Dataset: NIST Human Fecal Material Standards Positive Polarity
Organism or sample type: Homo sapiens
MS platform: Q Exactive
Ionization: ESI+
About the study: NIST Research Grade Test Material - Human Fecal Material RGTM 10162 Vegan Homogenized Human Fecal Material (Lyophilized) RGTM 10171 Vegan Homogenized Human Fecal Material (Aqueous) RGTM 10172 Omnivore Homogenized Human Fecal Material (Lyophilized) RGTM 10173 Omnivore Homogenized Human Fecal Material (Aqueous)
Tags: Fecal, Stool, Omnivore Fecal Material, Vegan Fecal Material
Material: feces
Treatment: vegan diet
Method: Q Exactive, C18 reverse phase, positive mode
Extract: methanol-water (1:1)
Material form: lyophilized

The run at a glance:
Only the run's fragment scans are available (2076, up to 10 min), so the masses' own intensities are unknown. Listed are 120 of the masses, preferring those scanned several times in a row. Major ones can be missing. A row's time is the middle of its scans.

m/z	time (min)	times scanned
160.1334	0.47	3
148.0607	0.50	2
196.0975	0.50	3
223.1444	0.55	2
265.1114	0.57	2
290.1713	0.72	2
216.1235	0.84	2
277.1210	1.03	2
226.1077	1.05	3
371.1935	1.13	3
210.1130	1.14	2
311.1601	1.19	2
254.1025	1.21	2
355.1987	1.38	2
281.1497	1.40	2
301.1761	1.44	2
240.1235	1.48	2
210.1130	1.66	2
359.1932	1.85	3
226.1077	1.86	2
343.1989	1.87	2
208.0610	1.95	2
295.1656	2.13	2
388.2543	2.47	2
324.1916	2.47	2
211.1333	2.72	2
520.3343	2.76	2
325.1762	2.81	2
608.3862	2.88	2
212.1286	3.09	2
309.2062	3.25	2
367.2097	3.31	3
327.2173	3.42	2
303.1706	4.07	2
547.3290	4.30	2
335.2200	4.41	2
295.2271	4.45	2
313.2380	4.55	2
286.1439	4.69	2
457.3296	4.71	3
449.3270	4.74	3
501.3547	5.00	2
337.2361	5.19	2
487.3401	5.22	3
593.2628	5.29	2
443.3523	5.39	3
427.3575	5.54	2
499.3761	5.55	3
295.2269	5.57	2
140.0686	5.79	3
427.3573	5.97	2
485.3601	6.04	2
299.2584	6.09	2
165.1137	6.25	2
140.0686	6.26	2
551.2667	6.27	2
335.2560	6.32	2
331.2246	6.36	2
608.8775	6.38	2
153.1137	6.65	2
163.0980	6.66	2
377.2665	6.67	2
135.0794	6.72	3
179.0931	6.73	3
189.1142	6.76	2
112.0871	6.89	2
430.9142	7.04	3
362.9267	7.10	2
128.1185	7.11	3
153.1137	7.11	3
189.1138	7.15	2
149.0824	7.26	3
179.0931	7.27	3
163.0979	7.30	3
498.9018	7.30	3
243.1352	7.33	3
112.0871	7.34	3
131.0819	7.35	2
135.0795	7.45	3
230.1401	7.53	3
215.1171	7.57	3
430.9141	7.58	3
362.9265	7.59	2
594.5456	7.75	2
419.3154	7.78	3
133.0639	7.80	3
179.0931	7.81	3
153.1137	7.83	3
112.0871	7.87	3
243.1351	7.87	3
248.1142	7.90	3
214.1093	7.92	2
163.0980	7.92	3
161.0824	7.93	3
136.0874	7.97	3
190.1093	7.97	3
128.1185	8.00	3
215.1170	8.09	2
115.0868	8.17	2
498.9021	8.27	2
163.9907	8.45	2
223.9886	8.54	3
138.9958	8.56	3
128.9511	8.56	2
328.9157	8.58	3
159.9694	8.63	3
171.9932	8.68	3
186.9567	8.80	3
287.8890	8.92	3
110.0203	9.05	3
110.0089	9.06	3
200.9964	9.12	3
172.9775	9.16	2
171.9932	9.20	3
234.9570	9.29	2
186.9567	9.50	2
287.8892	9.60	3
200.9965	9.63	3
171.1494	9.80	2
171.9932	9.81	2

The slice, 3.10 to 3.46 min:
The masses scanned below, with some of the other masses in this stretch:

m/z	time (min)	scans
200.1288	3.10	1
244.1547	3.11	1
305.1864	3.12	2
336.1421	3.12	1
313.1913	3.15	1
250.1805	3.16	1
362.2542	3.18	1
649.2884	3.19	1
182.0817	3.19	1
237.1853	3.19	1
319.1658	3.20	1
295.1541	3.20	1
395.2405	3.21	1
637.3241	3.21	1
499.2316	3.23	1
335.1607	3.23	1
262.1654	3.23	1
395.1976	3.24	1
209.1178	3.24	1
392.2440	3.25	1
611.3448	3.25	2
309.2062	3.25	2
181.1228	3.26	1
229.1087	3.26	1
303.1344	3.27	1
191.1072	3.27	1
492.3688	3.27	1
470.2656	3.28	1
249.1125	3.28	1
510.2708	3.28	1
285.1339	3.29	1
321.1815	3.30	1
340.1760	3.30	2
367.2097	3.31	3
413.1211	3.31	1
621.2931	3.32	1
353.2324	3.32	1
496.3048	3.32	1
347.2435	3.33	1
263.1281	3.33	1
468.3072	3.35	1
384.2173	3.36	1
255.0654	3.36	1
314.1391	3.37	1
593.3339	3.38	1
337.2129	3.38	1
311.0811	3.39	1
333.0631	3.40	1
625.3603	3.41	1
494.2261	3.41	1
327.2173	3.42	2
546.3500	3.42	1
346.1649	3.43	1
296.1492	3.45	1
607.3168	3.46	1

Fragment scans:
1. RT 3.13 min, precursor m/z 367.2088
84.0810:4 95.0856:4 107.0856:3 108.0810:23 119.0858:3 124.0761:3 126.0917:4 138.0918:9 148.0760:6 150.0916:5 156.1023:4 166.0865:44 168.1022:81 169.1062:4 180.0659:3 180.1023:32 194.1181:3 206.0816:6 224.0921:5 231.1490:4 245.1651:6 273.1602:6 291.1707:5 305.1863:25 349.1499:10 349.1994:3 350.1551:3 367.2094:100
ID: Best ion formula, uncertain: C18H32NaO6+. Another ion of the same compound would help confirm this. Some main peaks are unassigned, so the spectrum may be mixed.

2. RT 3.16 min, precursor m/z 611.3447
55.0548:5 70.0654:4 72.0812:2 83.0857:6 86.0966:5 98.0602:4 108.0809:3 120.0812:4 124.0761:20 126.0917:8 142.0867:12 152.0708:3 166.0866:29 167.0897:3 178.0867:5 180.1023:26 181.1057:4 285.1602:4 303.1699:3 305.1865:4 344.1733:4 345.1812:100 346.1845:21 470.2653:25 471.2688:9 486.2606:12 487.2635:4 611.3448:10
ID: C33H47N4O7+; most likely C33H46N4O7 as [M+H]+. No structure assigned. Estimated probability 0.79.
Peaks:
- m/z 611.3448 precursor
- m/z 486.2606 C26H36N3O6+
- m/z 470.2653 C26H36N3O5+
- m/z 345.1812 C19H25N2O4+
- m/z 180.1023 C10H14NO2+
- m/z 178.0867 C10H12NO2+
- m/z 166.0866 C9H12NO2+
- m/z 142.0867 C7H12NO2+
- m/z 126.0917 C7H12NO+
- m/z 124.0761 C7H10NO+
- m/z 86.0966 C5H12N+
- m/z 83.0857 C6H11+
- m/z 70.0654 C4H8N+
- m/z 55.0548 C4H7+

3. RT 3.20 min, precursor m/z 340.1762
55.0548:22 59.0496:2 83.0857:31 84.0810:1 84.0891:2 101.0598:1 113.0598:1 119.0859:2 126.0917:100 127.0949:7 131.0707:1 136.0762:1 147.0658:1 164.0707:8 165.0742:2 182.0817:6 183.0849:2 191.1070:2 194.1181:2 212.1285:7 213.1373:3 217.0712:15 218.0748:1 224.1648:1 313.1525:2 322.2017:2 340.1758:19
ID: Best ion formula, uncertain: C17H26NO6+. This scan alone may not settle the call. Estimated probability 0.81.
Peaks:
- m/z 340.1758 precursor
- m/z 217.0712 C9H13O6+
- m/z 212.1285 C11H18NO3+
- m/z 182.0817 C9H12NO3+
- m/z 164.0707 C9H10NO2+
- m/z 126.0917 C7H12NO+
- m/z 83.0857 C6H11+
- m/z 55.0548 C4H7+

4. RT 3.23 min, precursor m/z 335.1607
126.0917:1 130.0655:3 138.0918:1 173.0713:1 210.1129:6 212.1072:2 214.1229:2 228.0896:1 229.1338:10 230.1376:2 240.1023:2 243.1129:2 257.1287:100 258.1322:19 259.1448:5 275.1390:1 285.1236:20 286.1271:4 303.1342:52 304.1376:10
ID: C17H23N2O5+; most likely C17H22N2O5 as [M+H]+. No structure assigned. Estimated probability 0.99.
Peaks:
- m/z 303.1342 C16H19N2O4+
- m/z 285.1236 C16H17N2O3+
- m/z 259.1448 C15H19N2O2+
- m/z 257.1287 C15H17N2O2+
- m/z 229.1338 C14H17N2O+
- m/z 210.1129 C11H16NO3+

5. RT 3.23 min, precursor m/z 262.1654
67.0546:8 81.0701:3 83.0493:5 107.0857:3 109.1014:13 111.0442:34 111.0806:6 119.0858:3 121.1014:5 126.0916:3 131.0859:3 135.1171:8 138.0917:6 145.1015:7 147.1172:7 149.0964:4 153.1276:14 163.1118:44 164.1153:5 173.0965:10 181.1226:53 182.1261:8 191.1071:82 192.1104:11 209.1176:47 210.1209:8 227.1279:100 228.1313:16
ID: C12H24NO5+; most likely C12H20O5 as [M+NH4]+. No structure assigned. Estimated probability 0.99.
Peaks:
- m/z 227.1279 C12H19O4+
- m/z 209.1176 C12H17O3+
- m/z 191.1071 C12H15O2+
- m/z 181.1226 C11H17O2+
- m/z 173.0965 C12H13O+
- m/z 163.1118 C11H15O+
- m/z 153.1276 C10H17O+
- m/z 147.1172 C11H15+
- m/z 145.1015 C11H13+
- m/z 135.1171 C10H15+
- m/z 121.1014 C9H13+
- m/z 111.0806 C7H11O+
- m/z 111.0442 C6H7O2+
- m/z 109.1014 C8H13+
- m/z 83.0493 C5H7O+
- m/z 67.0546 C5H7+

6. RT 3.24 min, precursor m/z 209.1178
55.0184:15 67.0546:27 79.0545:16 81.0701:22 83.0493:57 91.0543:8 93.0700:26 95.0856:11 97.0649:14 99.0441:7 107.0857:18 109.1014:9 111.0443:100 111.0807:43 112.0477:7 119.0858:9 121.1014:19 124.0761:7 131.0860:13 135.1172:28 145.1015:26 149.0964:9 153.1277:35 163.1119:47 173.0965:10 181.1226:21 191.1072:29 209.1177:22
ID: Appears at about the same time as scan 5, and the two masses fit one molecule, C12H20O5, as [M+NH4]+ there and [M+H-2H2O]+ here. So this ion is probably C12H17O3+.
Peaks:
- m/z 209.1177 precursor
- m/z 191.1072 C12H15O2+
- m/z 181.1226 C11H17O2+
- m/z 173.0965 C12H13O+
- m/z 163.1119 C11H15O+
- m/z 153.1277 C10H17O+
- m/z 149.0964 C10H13O+
- m/z 145.1015 C11H13+
- m/z 135.1172 C10H15+
- m/z 131.0860 C10H11+
- m/z 121.1014 C9H13+
- m/z 119.0858 C9H11+
- m/z 111.0807 C7H11O+
- m/z 111.0443 C6H7O2+
- m/z 109.1014 C8H13+
- m/z 107.0857 C8H11+
- m/z 99.0441 C5H7O2+
- m/z 97.0649 C6H9O+
- m/z 95.0856 C7H11+
- m/z 93.0700 C7H9+
- m/z 91.0543 C7H7+
- m/z 83.0493 C5H7O+
- m/z 81.0701 C6H9+
- m/z 79.0545 C6H7+
- m/z 67.0546 C5H7+
- m/z 55.0184 C3H3O+

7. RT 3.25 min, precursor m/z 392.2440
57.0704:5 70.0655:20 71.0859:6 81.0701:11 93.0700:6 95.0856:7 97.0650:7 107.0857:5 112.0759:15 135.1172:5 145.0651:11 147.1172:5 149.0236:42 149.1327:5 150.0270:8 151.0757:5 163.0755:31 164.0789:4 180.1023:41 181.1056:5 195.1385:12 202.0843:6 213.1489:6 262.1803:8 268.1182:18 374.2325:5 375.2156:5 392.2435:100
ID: Composition C22H34NO5+; not identified further. Estimated probability 0.97.
Peaks:
- m/z 392.2435 precursor
- m/z 374.2325 C22H32NO4+
- m/z 268.1182 C13H18NO5+
- m/z 262.1803 C16H24NO2+
- m/z 213.1489 C12H21O3+
- m/z 195.1385 C12H19O2+
- m/z 180.1023 C10H14NO2+
- m/z 163.0755 C10H11O2+
- m/z 151.0757 C9H11O2+
- m/z 149.1327 C11H17+
- m/z 149.0236 C8H5O3+
- m/z 147.1172 C11H15+
- m/z 145.0651 C10H9O+
- m/z 135.1172 C10H15+
- m/z 112.0759 C6H10NO+
- m/z 107.0857 C8H11+
- m/z 97.0650 C6H9O+
- m/z 95.0856 C7H11+
- m/z 93.0700 C7H9+
- m/z 81.0701 C6H9+
- m/z 71.0859 C5H11+
- m/z 70.0655 C4H8N+
- m/z 57.0704 C4H9+

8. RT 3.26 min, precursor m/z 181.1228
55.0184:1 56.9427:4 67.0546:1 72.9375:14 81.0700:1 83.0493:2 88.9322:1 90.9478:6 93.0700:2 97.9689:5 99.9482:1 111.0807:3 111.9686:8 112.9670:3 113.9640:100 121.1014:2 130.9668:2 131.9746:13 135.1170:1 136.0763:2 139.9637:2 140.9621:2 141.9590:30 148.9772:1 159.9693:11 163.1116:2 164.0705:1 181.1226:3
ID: Best ion formula, uncertain: C11H17O2+. May be an in-source fragment. Some main peaks are unassigned, so the spectrum may be mixed.

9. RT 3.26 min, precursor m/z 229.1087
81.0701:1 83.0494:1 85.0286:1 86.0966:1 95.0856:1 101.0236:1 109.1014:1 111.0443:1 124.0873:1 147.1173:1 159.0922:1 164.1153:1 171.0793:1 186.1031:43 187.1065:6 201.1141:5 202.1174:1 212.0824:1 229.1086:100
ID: C12H13N4O+; most likely C12H12N4O as [M+H]+. No structure assigned. Estimated probability 0.72.
Peaks:
- m/z 229.1086 precursor
- m/z 201.1141 C11H13N4+
- m/z 186.1031 C11H12N3+
Chance of each structure for C12H12N4O [M+H]+:
- CC1(C)CC2(C)OC(=N)C1(C#N)C2(C#N)C#N, p=0.39
- something else, p=0.61

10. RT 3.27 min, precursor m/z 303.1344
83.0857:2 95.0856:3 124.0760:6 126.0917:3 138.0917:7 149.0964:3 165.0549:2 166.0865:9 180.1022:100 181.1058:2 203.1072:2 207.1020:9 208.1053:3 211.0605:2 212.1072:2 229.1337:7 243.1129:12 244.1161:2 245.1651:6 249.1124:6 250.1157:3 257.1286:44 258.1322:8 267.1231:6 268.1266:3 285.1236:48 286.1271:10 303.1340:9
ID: Composition C16H19N2O4+; not identified further. Estimated probability 0.99.
Peaks:
- m/z 303.1340 precursor
- m/z 285.1236 C16H17N2O3+
- m/z 257.1286 C15H17N2O2+
- m/z 249.1124 C14H17O4+
- m/z 243.1129 C14H15N2O2+
- m/z 229.1337 C14H17N2O+
- m/z 207.1020 C12H15O3+
- m/z 180.1022 C10H14NO2+
- m/z 166.0865 C9H12NO2+
- m/z 138.0917 C8H12NO+
- m/z 124.0760 C7H10NO+

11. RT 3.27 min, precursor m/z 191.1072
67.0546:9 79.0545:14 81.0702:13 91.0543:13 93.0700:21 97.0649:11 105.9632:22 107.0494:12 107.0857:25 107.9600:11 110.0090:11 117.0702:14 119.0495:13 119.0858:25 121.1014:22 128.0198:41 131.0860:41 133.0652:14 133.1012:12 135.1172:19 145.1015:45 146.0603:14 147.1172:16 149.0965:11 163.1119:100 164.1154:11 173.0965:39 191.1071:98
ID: Composition C12H15O2+; not identified further. May be an in-source fragment. Estimated probability 1.00.
Peaks:
- m/z 191.1071 precursor
- m/z 173.0965 C12H13O+
- m/z 163.1119 C11H15O+
- m/z 149.0965 C10H13O+
- m/z 147.1172 C11H15+
- m/z 145.1015 C11H13+
- m/z 135.1172 C10H15+
- m/z 133.1012 C10H13+
- m/z 133.0652 C9H9O+
- m/z 131.0860 C10H11+
- m/z 121.1014 C9H13+
- m/z 119.0858 C9H11+
- m/z 119.0495 C8H7O+
- m/z 117.0702 C9H9+
- m/z 107.0857 C8H11+
- m/z 107.0494 C7H7O+
- m/z 97.0649 C6H9O+
- m/z 93.0700 C7H9+
- m/z 91.0543 C7H7+
- m/z 81.0702 C6H9+
- m/z 79.0545 C6H7+
- m/z 67.0546 C5H7+

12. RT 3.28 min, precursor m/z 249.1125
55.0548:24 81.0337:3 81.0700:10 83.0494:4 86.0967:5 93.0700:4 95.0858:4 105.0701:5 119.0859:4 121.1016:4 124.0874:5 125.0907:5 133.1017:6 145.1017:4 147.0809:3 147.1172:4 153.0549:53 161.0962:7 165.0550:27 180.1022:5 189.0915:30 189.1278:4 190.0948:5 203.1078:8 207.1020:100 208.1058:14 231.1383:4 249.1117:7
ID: Composition C14H17O4+; not identified further. Estimated probability 1.00.
Peaks:
- m/z 249.1117 precursor
- m/z 207.1020 C12H15O3+
- m/z 203.1078 C13H15O2+
- m/z 189.0915 C12H13O2+
- m/z 165.0550 C9H9O3+
- m/z 161.0962 C11H13O+
- m/z 153.0549 C8H9O3+
- m/z 147.1172 C11H15+
- m/z 133.1017 C10H13+
- m/z 121.1016 C9H13+
- m/z 119.0859 C9H11+
- m/z 105.0701 C8H9+
- m/z 93.0700 C7H9+
- m/z 81.0700 C6H9+
- m/z 55.0548 C4H7+

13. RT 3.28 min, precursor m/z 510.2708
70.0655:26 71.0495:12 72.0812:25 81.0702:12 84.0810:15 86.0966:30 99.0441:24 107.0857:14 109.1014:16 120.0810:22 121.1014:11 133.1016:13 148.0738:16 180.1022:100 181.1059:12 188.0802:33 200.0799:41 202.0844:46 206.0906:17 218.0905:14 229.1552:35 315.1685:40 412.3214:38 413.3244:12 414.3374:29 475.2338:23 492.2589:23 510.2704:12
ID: Losses from the precursor: H2O + NH3 to 475.2338. Small ions: 133.1016 C10H13+, 121.1014 C9H13+, 120.0810 C8H10N+, 109.1014 C8H13+, 107.0857 C8H11+, 99.0441 C5H7O2+, 86.0966 C5H12N+, 84.0810 C5H10N+, 81.0702 C6H9+, 72.0812 C4H10N+, 71.0495 C4H7O+, 70.0655 C4H8N+. Commonly read as 120.0810 (phenylalanine immonium), 70.0655 (proline immonium), though other structures fit.

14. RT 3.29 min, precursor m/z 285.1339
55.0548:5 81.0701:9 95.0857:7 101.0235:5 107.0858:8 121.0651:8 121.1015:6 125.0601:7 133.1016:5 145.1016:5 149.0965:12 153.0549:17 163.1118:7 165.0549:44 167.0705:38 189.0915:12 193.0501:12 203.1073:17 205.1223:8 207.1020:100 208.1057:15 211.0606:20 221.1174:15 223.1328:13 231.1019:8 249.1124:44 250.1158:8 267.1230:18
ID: C14H21O6+; most likely C14H20O6 as [M+H]+. No structure assigned. Estimated probability 0.96.
Peaks:
- m/z 267.1230 C14H19O5+
- m/z 249.1124 C14H17O4+
- m/z 231.1019 C14H15O3+
- m/z 223.1328 C13H19O3+
- m/z 221.1174 C13H17O3+
- m/z 211.0606 C10H11O5+
- m/z 207.1020 C12H15O3+
- m/z 205.1223 C13H17O2+
- m/z 203.1073 C13H15O2+
- m/z 189.0915 C12H13O2+
- m/z 167.0705 C9H11O3+
- m/z 165.0549 C9H9O3+
- m/z 163.1118 C11H15O+
- m/z 153.0549 C8H9O3+
- m/z 149.0965 C10H13O+
- m/z 145.1016 C11H13+
- m/z 133.1016 C10H13+
- m/z 125.0601 C7H9O2+
- m/z 121.1015 C9H13+
- m/z 121.0651 C8H9O+
- m/z 107.0858 C8H11+
- m/z 101.0235 C4H5O3+
- m/z 95.0857 C7H11+
- m/z 81.0701 C6H9+
- m/z 55.0548 C4H7+
Chance of each structure for C14H20O6 [M+H]+:
- Cc1c(CCCC(C)O)oc(CCC(=O)O)c1C(=O)O, p=0.21
- something else, p=0.79

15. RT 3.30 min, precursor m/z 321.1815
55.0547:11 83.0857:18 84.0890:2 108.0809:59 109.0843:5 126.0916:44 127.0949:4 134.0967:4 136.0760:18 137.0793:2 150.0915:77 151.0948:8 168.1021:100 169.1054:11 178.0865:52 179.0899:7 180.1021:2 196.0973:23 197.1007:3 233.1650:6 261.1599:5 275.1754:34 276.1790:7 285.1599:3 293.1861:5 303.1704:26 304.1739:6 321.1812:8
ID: Composition C17H25N2O4+; not identified further. Estimated probability 1.00.
Peaks:
- m/z 321.1812 precursor
- m/z 303.1704 C17H23N2O3+
- m/z 293.1861 C16H25N2O3+
- m/z 275.1754 C16H23N2O2+
- m/z 261.1599 C15H21N2O2+
- m/z 233.1650 C14H21N2O+
- m/z 196.0973 C10H14NO3+
- m/z 178.0865 C10H12NO2+
- m/z 168.1021 C9H14NO2+
- m/z 150.0915 C9H12NO+
- m/z 136.0760 C8H10NO+
- m/z 134.0967 C9H12N+
- m/z 126.0916 C7H12NO+
- m/z 108.0809 C7H10N+
- m/z 83.0857 C6H11+
- m/z 55.0547 C4H7+

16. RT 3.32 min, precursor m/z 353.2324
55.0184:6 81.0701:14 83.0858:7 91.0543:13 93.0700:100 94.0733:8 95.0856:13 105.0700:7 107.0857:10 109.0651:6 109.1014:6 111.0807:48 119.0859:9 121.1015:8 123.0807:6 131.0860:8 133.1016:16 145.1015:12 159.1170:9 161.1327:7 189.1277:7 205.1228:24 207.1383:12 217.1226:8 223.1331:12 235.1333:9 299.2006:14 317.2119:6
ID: Composition C20H33O5+; not identified further. Estimated probability 1.00.
Peaks:
- m/z 317.2119 C20H29O3+
- m/z 299.2006 C20H27O2+
- m/z 235.1333 C14H19O3+
- m/z 223.1331 C13H19O3+
- m/z 207.1383 C13H19O2+
- m/z 205.1228 C13H17O2+
- m/z 189.1277 C13H17O+
- m/z 161.1327 C12H17+
- m/z 159.1170 C12H15+
- m/z 145.1015 C11H13+
- m/z 133.1016 C10H13+
- m/z 131.0860 C10H11+
- m/z 123.0807 C8H11O+
- m/z 121.1015 C9H13+
- m/z 119.0859 C9H11+
- m/z 111.0807 C7H11O+
- m/z 109.1014 C8H13+
- m/z 109.0651 C7H9O+
- m/z 107.0857 C8H11+
- m/z 105.0700 C8H9+
- m/z 95.0856 C7H11+
- m/z 93.0700 C7H9+
- m/z 91.0543 C7H7+
- m/z 83.0858 C6H11+
- m/z 81.0701 C6H9+
- m/z 55.0184 C3H3O+

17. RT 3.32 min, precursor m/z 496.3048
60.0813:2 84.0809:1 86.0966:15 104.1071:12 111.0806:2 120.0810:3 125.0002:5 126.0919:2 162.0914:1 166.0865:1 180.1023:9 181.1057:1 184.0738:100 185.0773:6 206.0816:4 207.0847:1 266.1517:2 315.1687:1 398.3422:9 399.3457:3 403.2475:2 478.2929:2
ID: [M+H]+ of PC 15:0, C23H46NO8P. Estimated probability 0.92.
Peaks:
- m/z 206.0816 C11H12NO3+
- m/z 184.0738 C5H15NO4P+
- m/z 180.1023 C10H14NO2+
- m/z 125.0002 C2H6O4P+
- m/z 104.1071 C5H14NO+
- m/z 86.0966 C5H12N+

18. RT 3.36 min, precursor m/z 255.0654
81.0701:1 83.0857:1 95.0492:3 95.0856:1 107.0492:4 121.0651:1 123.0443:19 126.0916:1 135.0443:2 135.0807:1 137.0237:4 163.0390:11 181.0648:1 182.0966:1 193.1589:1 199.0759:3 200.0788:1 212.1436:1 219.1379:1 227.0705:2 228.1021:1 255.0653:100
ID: C15H11O4+; most likely C15H10O4 as [M+H]+. No structure assigned. Estimated probability 0.99.
Peaks:
- m/z 255.0653 precursor
- m/z 227.0705 C14H11O3+
- m/z 199.0759 C13H11O2+
- m/z 163.0390 C9H7O3+
- m/z 137.0237 C7H5O3+
- m/z 135.0443 C8H7O2+
- m/z 123.0443 C7H7O2+
- m/z 107.0492 C7H7O+
Chance of each structure for C15H10O4 [M+H]+:
- Hispidol, O=C1C(=Cc2ccc(O)cc2)Oc2cc(O)ccc21, p=0.21
- Daidzein, O=c1c(-c2ccc(O)cc2)coc2cc(O)ccc12, p=0.06
- something else, p=0.73

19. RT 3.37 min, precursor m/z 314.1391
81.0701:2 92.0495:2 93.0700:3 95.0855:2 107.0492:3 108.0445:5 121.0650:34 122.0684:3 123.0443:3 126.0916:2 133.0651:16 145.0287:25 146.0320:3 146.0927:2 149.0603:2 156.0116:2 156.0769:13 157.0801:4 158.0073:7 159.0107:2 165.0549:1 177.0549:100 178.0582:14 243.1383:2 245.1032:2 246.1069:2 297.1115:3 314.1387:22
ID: Level 3: C18H19NO4 | [M+H]+ | feruloyltyramine or isomer | COc1cc(C=CC(O)=NCCc2ccc(O)cc2)ccc1O.
Peaks:
- m/z 314.1387 precursor
- m/z 177.0549 C10H9O3+
- m/z 145.0287 C9H5O2+
- m/z 121.0650 C8H9O+
- m/z 93.0700 C7H9+

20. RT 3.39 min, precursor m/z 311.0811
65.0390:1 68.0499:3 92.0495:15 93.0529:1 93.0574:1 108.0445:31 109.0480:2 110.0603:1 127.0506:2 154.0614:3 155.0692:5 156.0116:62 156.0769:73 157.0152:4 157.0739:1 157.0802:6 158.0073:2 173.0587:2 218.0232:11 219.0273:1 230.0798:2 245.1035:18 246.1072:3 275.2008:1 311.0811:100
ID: Level 2: Sulfadimethoxine | C12H14N4O4S | [M+H]+ | COc1cc(NS(=O)(=O)c2ccc(N)cc2)nc(OC)n1 The isomer Sulfadoxine (COc1ncnc(NS(=O)(=O)c2ccc(N)cc2)c1OC) fits about as well.
Peaks:
- m/z 311.0811 precursor
- m/z 245.1035 C12H13N4O2+
- m/z 218.0232 C6H8N3O4S+
- m/z 156.0769 C6H10N3O2+
- m/z 156.0116 C6H6NO2S+
- m/z 154.0614 C6H8N3O2+
- m/z 127.0506 C5H7N2O2+
- m/z 110.0603 C6H8NO+
- m/z 108.0445 C6H6NO+
- m/z 92.0495 C6H6N+
- m/z 65.0390 C5H5+

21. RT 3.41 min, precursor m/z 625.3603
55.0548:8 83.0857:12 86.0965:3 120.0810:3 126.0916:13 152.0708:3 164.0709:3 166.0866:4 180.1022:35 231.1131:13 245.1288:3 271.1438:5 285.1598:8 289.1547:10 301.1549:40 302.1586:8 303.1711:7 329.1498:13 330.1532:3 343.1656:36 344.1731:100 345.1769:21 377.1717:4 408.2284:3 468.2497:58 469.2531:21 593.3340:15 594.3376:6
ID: C34H49N4O7+; most likely C34H48N4O7 as [M+H]+. No structure assigned. Estimated probability 0.96.
Peaks:
- m/z 593.3340 C33H45N4O6+
- m/z 468.2497 C26H34N3O5+
- m/z 377.1717 C19H25N2O6+
- m/z 344.1731 C19H24N2O4+•
- m/z 343.1656 C19H23N2O4+
- m/z 329.1498 C18H21N2O4+
- m/z 303.1711 C17H23N2O3+
- m/z 301.1549 C17H21N2O3+
- m/z 289.1547 C16H21N2O3+
- m/z 285.1598 C17H21N2O2+
- m/z 271.1438 C16H19N2O2+
- m/z 231.1131 C13H15N2O2+
- m/z 180.1022 C10H14NO2+
- m/z 166.0866 C9H12NO2+
- m/z 126.0916 C7H12NO+
- m/z 83.0857 C6H11+
- m/z 55.0548 C4H7+

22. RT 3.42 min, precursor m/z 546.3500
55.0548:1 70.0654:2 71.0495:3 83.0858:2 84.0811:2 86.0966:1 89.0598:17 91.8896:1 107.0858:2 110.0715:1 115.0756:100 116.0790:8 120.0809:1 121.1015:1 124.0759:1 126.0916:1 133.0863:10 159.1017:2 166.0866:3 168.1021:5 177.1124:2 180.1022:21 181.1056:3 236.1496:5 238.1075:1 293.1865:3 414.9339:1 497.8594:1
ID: Composition C24H52NO12+; not identified further. Estimated probability 0.99.
Peaks:
- m/z 236.1496 C10H22NO5+
- m/z 180.1022 C10H14NO2+
- m/z 168.1021 C9H14NO2+
- m/z 133.0863 C6H13O3+
- m/z 115.0756 C6H11O2+
- m/z 89.0598 C4H9O2+

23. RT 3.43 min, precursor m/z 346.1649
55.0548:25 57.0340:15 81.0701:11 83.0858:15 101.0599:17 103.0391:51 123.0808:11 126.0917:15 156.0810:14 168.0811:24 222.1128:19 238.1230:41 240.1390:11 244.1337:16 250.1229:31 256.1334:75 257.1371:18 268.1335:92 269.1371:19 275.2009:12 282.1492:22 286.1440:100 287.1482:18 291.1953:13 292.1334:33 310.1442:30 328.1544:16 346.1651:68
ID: C19H24NO5+; most likely C19H23NO5 as [M+H]+. No structure assigned. Estimated probability 0.91.
Peaks:
- m/z 346.1651 precursor
- m/z 328.1544 C19H22NO4+
- m/z 310.1442 C19H20NO3+
- m/z 292.1334 C19H18NO2+
- m/z 286.1440 C17H20NO3+
- m/z 282.1492 C18H20NO2+
- m/z 268.1335 C17H18NO2+
- m/z 256.1334 C16H18NO2+
- m/z 250.1229 C17H16NO+
- m/z 244.1337 C15H18NO2+
- m/z 240.1390 C16H18NO+
- m/z 238.1230 C16H16NO+
- m/z 222.1128 C12H16NO3+
- m/z 168.0811 C12H10N+
- m/z 156.0810 C11H10N+
- m/z 126.0917 C7H12NO+
- m/z 123.0808 C8H11O+
- m/z 103.0391 C4H7O3+
- m/z 101.0599 C5H9O2+
- m/z 83.0858 C6H11+
- m/z 81.0701 C6H9+
- m/z 57.0340 C3H5O+
- m/z 55.0548 C4H7+

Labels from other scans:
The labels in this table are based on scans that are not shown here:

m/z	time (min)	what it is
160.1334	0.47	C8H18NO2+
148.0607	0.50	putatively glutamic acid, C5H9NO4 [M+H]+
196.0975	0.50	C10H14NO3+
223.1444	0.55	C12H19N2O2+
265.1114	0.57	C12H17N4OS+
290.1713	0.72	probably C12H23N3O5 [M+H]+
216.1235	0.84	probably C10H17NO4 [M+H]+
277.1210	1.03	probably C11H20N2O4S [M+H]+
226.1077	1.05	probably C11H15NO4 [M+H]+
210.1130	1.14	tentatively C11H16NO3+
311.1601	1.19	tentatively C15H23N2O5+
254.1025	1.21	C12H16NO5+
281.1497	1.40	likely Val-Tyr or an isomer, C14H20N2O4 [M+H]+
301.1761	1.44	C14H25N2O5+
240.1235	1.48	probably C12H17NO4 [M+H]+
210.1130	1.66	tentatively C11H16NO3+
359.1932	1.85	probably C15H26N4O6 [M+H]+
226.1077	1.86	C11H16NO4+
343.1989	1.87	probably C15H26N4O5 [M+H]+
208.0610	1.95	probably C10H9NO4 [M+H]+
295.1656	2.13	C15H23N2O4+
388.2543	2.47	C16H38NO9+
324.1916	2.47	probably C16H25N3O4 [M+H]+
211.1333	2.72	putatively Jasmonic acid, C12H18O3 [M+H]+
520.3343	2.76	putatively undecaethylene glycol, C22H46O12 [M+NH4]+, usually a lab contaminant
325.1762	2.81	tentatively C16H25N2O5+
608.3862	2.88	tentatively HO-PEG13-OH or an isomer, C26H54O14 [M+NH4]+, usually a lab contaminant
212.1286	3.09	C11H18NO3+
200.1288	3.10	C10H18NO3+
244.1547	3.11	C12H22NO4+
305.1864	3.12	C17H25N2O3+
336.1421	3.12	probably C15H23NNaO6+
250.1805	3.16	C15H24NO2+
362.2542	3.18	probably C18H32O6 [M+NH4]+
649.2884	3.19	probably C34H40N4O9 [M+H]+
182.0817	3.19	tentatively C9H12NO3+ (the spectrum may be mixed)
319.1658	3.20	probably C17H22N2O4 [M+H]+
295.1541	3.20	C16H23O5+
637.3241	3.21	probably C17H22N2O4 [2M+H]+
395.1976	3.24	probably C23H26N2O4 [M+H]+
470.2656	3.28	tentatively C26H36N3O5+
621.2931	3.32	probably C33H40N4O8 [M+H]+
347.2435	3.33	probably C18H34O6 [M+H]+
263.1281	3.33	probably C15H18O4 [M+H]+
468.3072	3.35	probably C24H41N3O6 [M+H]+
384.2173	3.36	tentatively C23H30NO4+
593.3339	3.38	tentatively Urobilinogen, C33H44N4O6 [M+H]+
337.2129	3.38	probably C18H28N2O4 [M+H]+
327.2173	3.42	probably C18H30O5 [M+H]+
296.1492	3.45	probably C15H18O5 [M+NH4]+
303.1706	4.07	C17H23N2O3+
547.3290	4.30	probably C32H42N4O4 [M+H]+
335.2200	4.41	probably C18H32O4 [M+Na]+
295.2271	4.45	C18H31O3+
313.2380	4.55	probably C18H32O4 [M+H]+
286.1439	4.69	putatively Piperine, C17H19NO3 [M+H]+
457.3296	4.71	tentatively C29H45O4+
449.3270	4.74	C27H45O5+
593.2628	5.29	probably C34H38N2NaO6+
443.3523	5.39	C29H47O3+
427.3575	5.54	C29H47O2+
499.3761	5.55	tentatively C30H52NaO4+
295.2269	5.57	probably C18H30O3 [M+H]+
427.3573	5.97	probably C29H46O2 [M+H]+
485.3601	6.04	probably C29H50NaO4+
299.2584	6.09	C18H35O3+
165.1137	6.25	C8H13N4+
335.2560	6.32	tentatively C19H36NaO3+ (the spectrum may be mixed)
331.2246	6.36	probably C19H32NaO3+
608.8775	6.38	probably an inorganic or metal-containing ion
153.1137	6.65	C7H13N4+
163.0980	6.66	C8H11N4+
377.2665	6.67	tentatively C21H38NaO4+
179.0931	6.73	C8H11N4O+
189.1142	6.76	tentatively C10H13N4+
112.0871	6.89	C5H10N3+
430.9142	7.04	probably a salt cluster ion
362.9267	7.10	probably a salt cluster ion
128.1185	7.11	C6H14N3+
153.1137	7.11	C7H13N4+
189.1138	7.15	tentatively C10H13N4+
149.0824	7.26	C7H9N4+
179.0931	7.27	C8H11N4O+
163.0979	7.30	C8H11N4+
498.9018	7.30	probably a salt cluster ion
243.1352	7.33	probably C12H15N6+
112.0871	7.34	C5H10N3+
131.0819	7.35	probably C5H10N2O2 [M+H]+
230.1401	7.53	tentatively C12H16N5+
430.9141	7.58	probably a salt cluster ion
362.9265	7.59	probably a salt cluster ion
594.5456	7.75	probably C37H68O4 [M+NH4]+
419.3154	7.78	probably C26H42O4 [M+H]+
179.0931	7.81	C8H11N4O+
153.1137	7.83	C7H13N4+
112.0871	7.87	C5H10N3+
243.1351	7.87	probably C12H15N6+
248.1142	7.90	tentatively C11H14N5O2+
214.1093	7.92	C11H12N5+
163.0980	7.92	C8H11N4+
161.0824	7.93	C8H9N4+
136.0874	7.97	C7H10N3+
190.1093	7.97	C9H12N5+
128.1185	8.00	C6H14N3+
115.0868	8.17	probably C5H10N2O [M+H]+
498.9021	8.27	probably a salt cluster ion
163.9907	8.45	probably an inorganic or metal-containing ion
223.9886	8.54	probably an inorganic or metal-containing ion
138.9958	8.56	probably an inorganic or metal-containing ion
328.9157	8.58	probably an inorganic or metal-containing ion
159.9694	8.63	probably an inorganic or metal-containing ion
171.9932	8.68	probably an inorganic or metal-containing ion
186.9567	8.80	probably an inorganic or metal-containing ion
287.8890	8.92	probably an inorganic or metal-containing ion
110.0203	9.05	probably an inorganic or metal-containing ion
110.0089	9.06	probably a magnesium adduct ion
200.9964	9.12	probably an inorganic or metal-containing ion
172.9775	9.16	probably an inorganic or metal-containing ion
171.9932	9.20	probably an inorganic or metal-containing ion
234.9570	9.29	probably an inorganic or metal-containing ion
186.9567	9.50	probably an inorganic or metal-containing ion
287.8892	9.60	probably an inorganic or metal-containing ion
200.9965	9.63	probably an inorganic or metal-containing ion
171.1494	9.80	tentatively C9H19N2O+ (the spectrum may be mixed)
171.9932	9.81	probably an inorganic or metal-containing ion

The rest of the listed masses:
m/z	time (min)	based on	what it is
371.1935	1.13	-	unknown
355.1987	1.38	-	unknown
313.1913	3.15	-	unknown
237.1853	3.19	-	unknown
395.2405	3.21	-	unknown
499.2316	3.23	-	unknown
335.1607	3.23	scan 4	probably C17H22N2O5 [M+H]+
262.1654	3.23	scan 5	probably C12H20O5 [M+NH4]+
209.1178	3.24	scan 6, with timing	probably [M+H-2H2O]+ of the molecule that gives 262.1654 (C12H20O5)
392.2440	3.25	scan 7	C22H34NO5+
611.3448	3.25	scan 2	probably C33H46N4O7 [M+H]+
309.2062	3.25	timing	probably [M+H-2H2O]+ of the molecule that gives 362.2542 (C18H32O6)
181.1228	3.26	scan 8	tentatively C11H17O2+ (the spectrum may be mixed)
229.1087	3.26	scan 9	probably C12H12N4O [M+H]+
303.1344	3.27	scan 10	C16H19N2O4+
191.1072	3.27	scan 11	C12H15O2+
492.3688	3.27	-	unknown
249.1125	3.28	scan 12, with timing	probably [M+H-2H2O]+ of the molecule that gives 285.1339 (C14H20O6)
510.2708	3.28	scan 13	unknown
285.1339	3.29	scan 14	probably C14H20O6 [M+H]+
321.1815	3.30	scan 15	C17H25N2O4+
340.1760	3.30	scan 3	tentatively C17H26NO6+
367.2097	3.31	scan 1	tentatively C18H32NaO6+ (the spectrum may be mixed)
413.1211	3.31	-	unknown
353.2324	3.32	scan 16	C20H33O5+
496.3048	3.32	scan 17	PC 15:0, C23H46NO8P [M+H]+
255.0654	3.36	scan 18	probably C15H10O4 [M+H]+
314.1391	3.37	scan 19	tentatively feruloyltyramine or an isomer, C18H19NO4 [M+H]+
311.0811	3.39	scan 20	putatively Sulfadimethoxine or an isomer, C12H14N4O4S [M+H]+, often an added standard
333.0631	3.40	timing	probably [M+Na]+ of the molecule that gives 311.0811 (putatively Sulfadimethoxine or an isomer), often an added standard
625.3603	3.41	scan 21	probably C34H48N4O7 [M+H]+
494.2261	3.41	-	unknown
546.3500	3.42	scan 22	C24H52NO12+
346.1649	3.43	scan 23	probably C19H23NO5 [M+H]+
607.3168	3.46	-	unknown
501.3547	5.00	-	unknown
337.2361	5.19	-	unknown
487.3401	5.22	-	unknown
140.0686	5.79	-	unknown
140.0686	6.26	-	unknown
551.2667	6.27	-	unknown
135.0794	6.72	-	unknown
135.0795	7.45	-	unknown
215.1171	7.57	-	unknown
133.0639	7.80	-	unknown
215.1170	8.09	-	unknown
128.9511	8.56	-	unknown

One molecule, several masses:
- At 3.18 min, 2 masses probably come from one molecule, C18H32O6: 362.2542 [M+NH4]+ and 309.2062 [M+H-2H2O]+.
- At 3.23 min, 2 masses probably come from one molecule, C12H20O5: 262.1654 [M+NH4]+ and 209.1178 [M+H-2H2O]+.
- At 3.29 min, 2 masses probably come from one molecule, C14H20O6: 285.1339 [M+H]+ and 249.1125 [M+H-2H2O]+.
- At 3.39 min, 2 masses probably come from one molecule, putatively Sulfadimethoxine or an isomer (C12H14N4O4S), often an added standard: 311.0811 [M+H]+ and 333.0631 [M+Na]+.